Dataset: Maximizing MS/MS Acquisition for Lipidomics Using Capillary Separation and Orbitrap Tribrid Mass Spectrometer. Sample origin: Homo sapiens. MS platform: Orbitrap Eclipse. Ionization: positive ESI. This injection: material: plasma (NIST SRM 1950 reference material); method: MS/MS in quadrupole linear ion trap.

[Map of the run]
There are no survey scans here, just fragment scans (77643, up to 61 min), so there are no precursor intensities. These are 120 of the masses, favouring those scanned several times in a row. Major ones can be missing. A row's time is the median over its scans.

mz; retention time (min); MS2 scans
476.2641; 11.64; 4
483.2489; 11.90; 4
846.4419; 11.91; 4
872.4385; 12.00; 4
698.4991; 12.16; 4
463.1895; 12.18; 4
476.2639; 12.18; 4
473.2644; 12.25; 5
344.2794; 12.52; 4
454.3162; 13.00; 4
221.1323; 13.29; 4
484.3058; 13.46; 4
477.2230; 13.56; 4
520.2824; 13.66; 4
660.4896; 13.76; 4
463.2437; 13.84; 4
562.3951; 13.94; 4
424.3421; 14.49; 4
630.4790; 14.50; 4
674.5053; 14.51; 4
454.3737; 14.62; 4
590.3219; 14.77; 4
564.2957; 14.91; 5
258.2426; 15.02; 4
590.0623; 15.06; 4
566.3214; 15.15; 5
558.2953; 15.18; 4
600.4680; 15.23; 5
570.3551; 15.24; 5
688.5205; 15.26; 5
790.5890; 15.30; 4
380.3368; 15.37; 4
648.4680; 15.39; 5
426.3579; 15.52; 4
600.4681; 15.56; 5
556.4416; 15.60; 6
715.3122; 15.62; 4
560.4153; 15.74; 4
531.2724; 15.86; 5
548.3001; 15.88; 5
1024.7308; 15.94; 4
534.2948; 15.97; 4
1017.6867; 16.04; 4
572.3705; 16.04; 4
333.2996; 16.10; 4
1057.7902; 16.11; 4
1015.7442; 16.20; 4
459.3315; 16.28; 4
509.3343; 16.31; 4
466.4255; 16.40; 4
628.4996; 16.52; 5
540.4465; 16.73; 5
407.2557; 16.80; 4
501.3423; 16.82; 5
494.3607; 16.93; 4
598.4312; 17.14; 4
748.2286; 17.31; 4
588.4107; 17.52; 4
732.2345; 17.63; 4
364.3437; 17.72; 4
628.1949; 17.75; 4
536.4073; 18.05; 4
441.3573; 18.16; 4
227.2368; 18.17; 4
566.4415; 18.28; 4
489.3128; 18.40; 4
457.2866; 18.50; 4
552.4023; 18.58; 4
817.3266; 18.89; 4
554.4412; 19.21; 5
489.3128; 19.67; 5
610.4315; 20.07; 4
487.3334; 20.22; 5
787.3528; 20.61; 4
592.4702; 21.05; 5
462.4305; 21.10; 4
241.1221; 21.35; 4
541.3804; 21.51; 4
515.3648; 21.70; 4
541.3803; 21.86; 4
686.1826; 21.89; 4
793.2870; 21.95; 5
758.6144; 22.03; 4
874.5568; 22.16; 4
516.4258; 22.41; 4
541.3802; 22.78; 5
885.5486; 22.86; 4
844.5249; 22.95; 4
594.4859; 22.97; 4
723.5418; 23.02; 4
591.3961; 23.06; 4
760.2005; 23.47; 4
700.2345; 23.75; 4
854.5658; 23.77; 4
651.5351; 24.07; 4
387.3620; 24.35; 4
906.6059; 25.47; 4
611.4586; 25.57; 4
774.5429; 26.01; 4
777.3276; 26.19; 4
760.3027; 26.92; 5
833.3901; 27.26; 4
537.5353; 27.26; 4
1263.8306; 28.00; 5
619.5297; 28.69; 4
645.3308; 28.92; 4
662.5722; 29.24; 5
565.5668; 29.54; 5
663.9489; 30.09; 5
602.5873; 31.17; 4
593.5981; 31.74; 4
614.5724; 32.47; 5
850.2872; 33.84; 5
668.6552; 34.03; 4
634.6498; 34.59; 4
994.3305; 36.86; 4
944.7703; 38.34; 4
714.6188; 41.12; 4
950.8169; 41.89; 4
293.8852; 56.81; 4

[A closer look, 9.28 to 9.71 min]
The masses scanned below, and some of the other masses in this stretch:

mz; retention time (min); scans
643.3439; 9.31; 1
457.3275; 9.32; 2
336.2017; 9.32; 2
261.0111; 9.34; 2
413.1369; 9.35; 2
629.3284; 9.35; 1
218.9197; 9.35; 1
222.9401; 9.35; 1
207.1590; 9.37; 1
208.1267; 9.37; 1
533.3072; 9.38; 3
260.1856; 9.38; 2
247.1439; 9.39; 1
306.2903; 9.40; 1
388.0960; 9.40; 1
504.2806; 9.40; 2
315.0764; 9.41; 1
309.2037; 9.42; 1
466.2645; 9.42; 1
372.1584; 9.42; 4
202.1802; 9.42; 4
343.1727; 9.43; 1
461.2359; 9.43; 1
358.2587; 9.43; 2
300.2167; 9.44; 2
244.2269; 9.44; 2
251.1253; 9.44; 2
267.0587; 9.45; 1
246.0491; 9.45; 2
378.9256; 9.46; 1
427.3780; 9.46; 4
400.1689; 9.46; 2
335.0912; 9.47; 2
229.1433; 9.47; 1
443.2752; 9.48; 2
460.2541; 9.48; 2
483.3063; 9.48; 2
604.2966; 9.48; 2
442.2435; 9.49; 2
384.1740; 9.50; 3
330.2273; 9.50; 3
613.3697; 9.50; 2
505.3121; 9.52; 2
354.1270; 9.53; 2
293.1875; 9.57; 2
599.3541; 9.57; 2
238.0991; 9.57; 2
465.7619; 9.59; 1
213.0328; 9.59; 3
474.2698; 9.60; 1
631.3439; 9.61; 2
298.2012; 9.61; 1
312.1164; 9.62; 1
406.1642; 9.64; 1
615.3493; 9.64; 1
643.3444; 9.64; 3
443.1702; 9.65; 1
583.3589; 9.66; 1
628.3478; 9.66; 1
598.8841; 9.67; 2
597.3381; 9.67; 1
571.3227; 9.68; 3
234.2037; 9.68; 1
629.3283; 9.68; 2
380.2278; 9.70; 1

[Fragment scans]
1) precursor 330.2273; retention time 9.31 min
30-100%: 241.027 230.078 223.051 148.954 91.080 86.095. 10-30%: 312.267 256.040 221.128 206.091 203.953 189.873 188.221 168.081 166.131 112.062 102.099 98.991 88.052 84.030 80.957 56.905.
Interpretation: Tentative composition C17H32NO5+. This scan alone may not settle the call. Much of the strong signal is not assigned to this ion.

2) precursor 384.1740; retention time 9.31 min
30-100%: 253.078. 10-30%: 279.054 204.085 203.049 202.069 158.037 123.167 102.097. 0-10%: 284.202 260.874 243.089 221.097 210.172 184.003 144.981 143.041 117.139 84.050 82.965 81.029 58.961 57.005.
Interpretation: [M+H]+ of C21H25N3O2S; best candidate, uncertain: Quetiapine, OCCOCCN1CCN(C2=Nc3ccccc3Sc3ccccc32)CC1. (p = 0.62).
Fragment ions:
- 117.139 C6H17N2+
- 158.037 C5H8N3OS+
- 253.078 C15H13N2S+ (loss of C6H13NO2)
Candidates for C21H25N3O2S [M+H]+, with the chance of each:
- Quetiapine, OCCOCCN1CCN(C2=Nc3ccccc3Sc3ccccc32)CC1, p=62%
- something else, p=38%

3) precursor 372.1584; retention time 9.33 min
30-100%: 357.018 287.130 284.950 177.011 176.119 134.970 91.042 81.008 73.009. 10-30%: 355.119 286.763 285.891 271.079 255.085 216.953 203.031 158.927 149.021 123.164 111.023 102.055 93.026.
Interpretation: Ion formula C19H23ClN5O+; adduct and structure open. This scan alone may not settle the call.

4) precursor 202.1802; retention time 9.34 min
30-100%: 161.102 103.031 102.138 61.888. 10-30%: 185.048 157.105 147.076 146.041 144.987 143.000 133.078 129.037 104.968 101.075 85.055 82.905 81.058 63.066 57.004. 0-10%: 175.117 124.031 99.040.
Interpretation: Tentative composition C11H24NO2+. Much of the strong signal is not assigned to this ion.

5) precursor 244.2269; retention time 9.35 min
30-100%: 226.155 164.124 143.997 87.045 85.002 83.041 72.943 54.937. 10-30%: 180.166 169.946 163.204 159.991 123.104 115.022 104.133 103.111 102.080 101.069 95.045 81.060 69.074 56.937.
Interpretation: Tentative composition C14H30NO2+. Much of the strong signal is not assigned to this ion.

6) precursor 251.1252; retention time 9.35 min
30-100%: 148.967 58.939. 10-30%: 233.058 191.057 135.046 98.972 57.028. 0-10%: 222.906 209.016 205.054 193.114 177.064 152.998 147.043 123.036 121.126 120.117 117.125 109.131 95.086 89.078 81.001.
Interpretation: Tentative composition C12H20NaO4+. Another ion of the same compound would help confirm this. Much of the strong signal is not assigned to this ion.

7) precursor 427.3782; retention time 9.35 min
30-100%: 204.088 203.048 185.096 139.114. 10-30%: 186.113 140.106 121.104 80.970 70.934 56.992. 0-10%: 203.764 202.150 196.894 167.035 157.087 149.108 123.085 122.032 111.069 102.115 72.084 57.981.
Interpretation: C26H51O4+; most likely C26H50O4 as [M+H]+. No structure assigned. Much of the strong signal is not assigned to this ion.

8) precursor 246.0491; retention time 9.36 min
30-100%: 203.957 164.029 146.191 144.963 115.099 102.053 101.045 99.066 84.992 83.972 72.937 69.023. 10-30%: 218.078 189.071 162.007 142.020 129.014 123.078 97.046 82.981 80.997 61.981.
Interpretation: Not annotated.

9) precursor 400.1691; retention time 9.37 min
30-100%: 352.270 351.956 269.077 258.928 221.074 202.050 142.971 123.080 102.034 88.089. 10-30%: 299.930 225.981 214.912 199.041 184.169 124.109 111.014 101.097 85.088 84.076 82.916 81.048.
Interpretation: No annotation.

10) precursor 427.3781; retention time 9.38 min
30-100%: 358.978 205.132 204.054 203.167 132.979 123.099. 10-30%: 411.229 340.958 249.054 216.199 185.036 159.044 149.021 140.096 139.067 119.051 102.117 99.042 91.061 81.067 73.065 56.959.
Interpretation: Tentative composition C26H51O4+. This scan alone may not settle the call. Much of the strong signal is not assigned to this ion.

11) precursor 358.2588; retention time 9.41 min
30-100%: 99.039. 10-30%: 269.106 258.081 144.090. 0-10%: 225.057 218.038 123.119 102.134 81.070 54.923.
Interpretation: Tentative composition C19H36NO5+. This scan alone may not settle the call. Much of the strong signal is not assigned to this ion.

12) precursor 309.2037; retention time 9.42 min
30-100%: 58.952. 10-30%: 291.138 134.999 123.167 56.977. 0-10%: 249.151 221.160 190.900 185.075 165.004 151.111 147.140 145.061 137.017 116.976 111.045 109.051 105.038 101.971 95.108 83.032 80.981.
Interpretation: Tentative composition C16H30NaO4+. Another ion of the same compound would help confirm this. Much of the strong signal is not assigned to this ion.

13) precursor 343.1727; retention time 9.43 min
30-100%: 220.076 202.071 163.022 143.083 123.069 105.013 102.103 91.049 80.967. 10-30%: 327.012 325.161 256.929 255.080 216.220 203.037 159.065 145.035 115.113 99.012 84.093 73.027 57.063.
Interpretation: Neutral losses: H2O to 325.161.

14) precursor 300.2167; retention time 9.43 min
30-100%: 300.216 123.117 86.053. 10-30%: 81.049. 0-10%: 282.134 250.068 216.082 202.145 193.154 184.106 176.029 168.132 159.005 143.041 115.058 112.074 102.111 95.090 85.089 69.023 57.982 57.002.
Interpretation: Ion formula C16H30NO4+; adduct and structure open. This scan alone may not settle the call. Much of the strong signal is not assigned to this ion.

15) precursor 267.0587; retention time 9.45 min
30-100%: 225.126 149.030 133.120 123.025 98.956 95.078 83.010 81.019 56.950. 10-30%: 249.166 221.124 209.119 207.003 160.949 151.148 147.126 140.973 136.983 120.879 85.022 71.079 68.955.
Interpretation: Unknown.

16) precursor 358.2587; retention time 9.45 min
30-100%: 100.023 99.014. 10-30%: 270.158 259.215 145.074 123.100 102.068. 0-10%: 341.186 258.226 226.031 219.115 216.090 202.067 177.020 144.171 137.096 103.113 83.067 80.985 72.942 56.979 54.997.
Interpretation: Tentative composition C19H36NO5+. This scan alone may not settle the call. Much of the strong signal is not assigned to this ion.

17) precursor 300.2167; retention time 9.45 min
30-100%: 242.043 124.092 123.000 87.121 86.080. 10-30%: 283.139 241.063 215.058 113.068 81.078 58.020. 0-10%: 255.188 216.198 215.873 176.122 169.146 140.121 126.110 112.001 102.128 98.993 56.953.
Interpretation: Ion formula C16H30NO4+; adduct and structure open. This scan alone may not settle the call. Much of the strong signal is not assigned to this ion.

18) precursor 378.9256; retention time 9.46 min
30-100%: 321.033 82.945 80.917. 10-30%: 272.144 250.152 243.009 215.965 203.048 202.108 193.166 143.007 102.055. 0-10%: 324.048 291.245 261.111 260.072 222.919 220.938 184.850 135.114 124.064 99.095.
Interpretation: Likely inorganic or metal-containing ion. This scan alone may not settle the call. (p = 0.78)

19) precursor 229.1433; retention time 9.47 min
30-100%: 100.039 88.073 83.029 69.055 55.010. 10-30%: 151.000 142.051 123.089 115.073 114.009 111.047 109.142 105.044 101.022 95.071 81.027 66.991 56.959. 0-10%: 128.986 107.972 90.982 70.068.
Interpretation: No confident match or formula.

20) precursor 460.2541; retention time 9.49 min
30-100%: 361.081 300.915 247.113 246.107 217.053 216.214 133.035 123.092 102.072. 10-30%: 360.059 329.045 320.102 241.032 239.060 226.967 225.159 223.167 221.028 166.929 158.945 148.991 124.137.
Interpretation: Tentative composition C22H38NO9+. This scan alone may not settle the call. Much of the strong signal is not assigned to this ion.

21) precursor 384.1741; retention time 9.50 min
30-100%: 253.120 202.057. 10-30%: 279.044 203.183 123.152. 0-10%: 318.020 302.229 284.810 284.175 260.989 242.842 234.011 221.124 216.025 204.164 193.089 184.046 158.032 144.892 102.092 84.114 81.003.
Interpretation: Likely Quetiapine, OCCOCCN1CCN(C2=Nc3ccccc3Sc3ccccc32)CC1 (C21H25N3O2S, [M+H]+). (p = 0.86). Class: Benzothiazepines. This scan alone may not settle the call.
Fragment ions:
- 102.092 C5H12NO+
- 253.120 C15H15N3O+•
Candidates for C21H25N3O2S [M+H]+, with the chance of each:
- Quetiapine, OCCOCCN1CCN(C2=Nc3ccccc3Sc3ccccc32)CC1, p=86%
- something else, p=14%

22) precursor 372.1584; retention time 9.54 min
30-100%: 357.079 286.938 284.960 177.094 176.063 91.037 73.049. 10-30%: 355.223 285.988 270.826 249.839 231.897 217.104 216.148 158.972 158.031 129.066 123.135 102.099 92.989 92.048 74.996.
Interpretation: Ion formula C19H23ClN5O+; adduct and structure open. This scan alone may not settle the call. Much of the strong signal is not assigned to this ion.

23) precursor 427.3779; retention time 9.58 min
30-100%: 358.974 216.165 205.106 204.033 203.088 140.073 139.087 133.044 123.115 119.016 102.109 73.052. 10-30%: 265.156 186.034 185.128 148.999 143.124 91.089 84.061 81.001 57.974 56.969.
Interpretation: Ion formula C26H51O4+; adduct and structure open. This scan alone may not settle the call. Much of the strong signal is not assigned to this ion.

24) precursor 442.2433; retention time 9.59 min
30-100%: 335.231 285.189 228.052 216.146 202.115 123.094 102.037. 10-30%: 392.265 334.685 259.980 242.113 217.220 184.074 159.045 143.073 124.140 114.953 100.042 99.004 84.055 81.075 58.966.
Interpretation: Tentative composition C22H36NO8+. Another ion of the same compound would help confirm this. Much of the strong signal is not assigned to this ion.

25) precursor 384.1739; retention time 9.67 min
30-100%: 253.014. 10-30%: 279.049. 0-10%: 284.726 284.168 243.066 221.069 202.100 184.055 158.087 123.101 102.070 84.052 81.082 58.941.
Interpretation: Ion formula C21H26N3O2S+; adduct and structure open. This scan alone may not settle the call. Much of the strong signal is not assigned to this ion.

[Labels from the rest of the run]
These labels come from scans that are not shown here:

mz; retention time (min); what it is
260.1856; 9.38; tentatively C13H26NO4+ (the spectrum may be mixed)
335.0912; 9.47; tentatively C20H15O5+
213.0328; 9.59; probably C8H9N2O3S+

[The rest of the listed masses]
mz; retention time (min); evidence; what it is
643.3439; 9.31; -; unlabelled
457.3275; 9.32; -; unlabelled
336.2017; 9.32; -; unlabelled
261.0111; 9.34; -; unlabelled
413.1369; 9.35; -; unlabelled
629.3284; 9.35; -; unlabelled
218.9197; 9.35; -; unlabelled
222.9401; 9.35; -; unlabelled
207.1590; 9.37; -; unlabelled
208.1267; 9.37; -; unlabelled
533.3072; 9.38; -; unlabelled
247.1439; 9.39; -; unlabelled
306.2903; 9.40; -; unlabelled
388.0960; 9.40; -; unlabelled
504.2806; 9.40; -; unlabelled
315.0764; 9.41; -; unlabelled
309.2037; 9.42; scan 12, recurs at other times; tentatively C16H30NaO4+ (the spectrum may be mixed) (perhaps background, or a peak's tail)
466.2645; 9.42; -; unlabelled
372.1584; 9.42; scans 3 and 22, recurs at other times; probably C19H23ClN5O+ (perhaps background, or a peak's tail)
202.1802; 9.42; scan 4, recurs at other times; tentatively C11H24NO2+ (the spectrum may be mixed) (perhaps background, or a peak's tail)
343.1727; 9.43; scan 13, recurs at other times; unlabelled (perhaps background, or a peak's tail)
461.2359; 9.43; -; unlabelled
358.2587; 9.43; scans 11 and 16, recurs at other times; tentatively C19H36NO5+ (the spectrum may be mixed) (perhaps background, or a peak's tail)
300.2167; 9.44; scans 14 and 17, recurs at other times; probably C16H30NO4+ (the spectrum may be mixed) (perhaps background, or a peak's tail)
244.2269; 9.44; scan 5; tentatively C14H30NO2+ (the spectrum may be mixed)
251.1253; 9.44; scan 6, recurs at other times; tentatively C12H20NaO4+ (the spectrum may be mixed) (perhaps background, or a peak's tail)
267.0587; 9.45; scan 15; unlabelled
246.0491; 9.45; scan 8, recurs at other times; unlabelled (perhaps background, or a peak's tail)
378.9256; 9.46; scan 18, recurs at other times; probably an inorganic or metal-containing ion (perhaps background, or a peak's tail)
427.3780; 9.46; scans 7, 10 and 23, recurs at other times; probably C26H50O4 [M+H]+ (the spectrum may be mixed) (perhaps background, or a peak's tail)
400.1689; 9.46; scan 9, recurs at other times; unlabelled (perhaps background, or a peak's tail)
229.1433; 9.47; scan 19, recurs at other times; unlabelled (perhaps background, or a peak's tail)
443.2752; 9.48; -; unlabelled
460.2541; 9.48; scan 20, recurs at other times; tentatively C22H38NO9+ (the spectrum may be mixed) (perhaps background, or a peak's tail)
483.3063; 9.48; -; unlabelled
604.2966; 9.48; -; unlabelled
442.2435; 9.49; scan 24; tentatively C22H36NO8+ (the spectrum may be mixed)
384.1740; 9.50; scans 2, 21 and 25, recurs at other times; likely Quetiapine, C21H25N3O2S [M+H]+ (perhaps background, or a peak's tail)
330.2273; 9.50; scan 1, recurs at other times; tentatively C17H32NO5+ (the spectrum may be mixed) (perhaps background, or a peak's tail)
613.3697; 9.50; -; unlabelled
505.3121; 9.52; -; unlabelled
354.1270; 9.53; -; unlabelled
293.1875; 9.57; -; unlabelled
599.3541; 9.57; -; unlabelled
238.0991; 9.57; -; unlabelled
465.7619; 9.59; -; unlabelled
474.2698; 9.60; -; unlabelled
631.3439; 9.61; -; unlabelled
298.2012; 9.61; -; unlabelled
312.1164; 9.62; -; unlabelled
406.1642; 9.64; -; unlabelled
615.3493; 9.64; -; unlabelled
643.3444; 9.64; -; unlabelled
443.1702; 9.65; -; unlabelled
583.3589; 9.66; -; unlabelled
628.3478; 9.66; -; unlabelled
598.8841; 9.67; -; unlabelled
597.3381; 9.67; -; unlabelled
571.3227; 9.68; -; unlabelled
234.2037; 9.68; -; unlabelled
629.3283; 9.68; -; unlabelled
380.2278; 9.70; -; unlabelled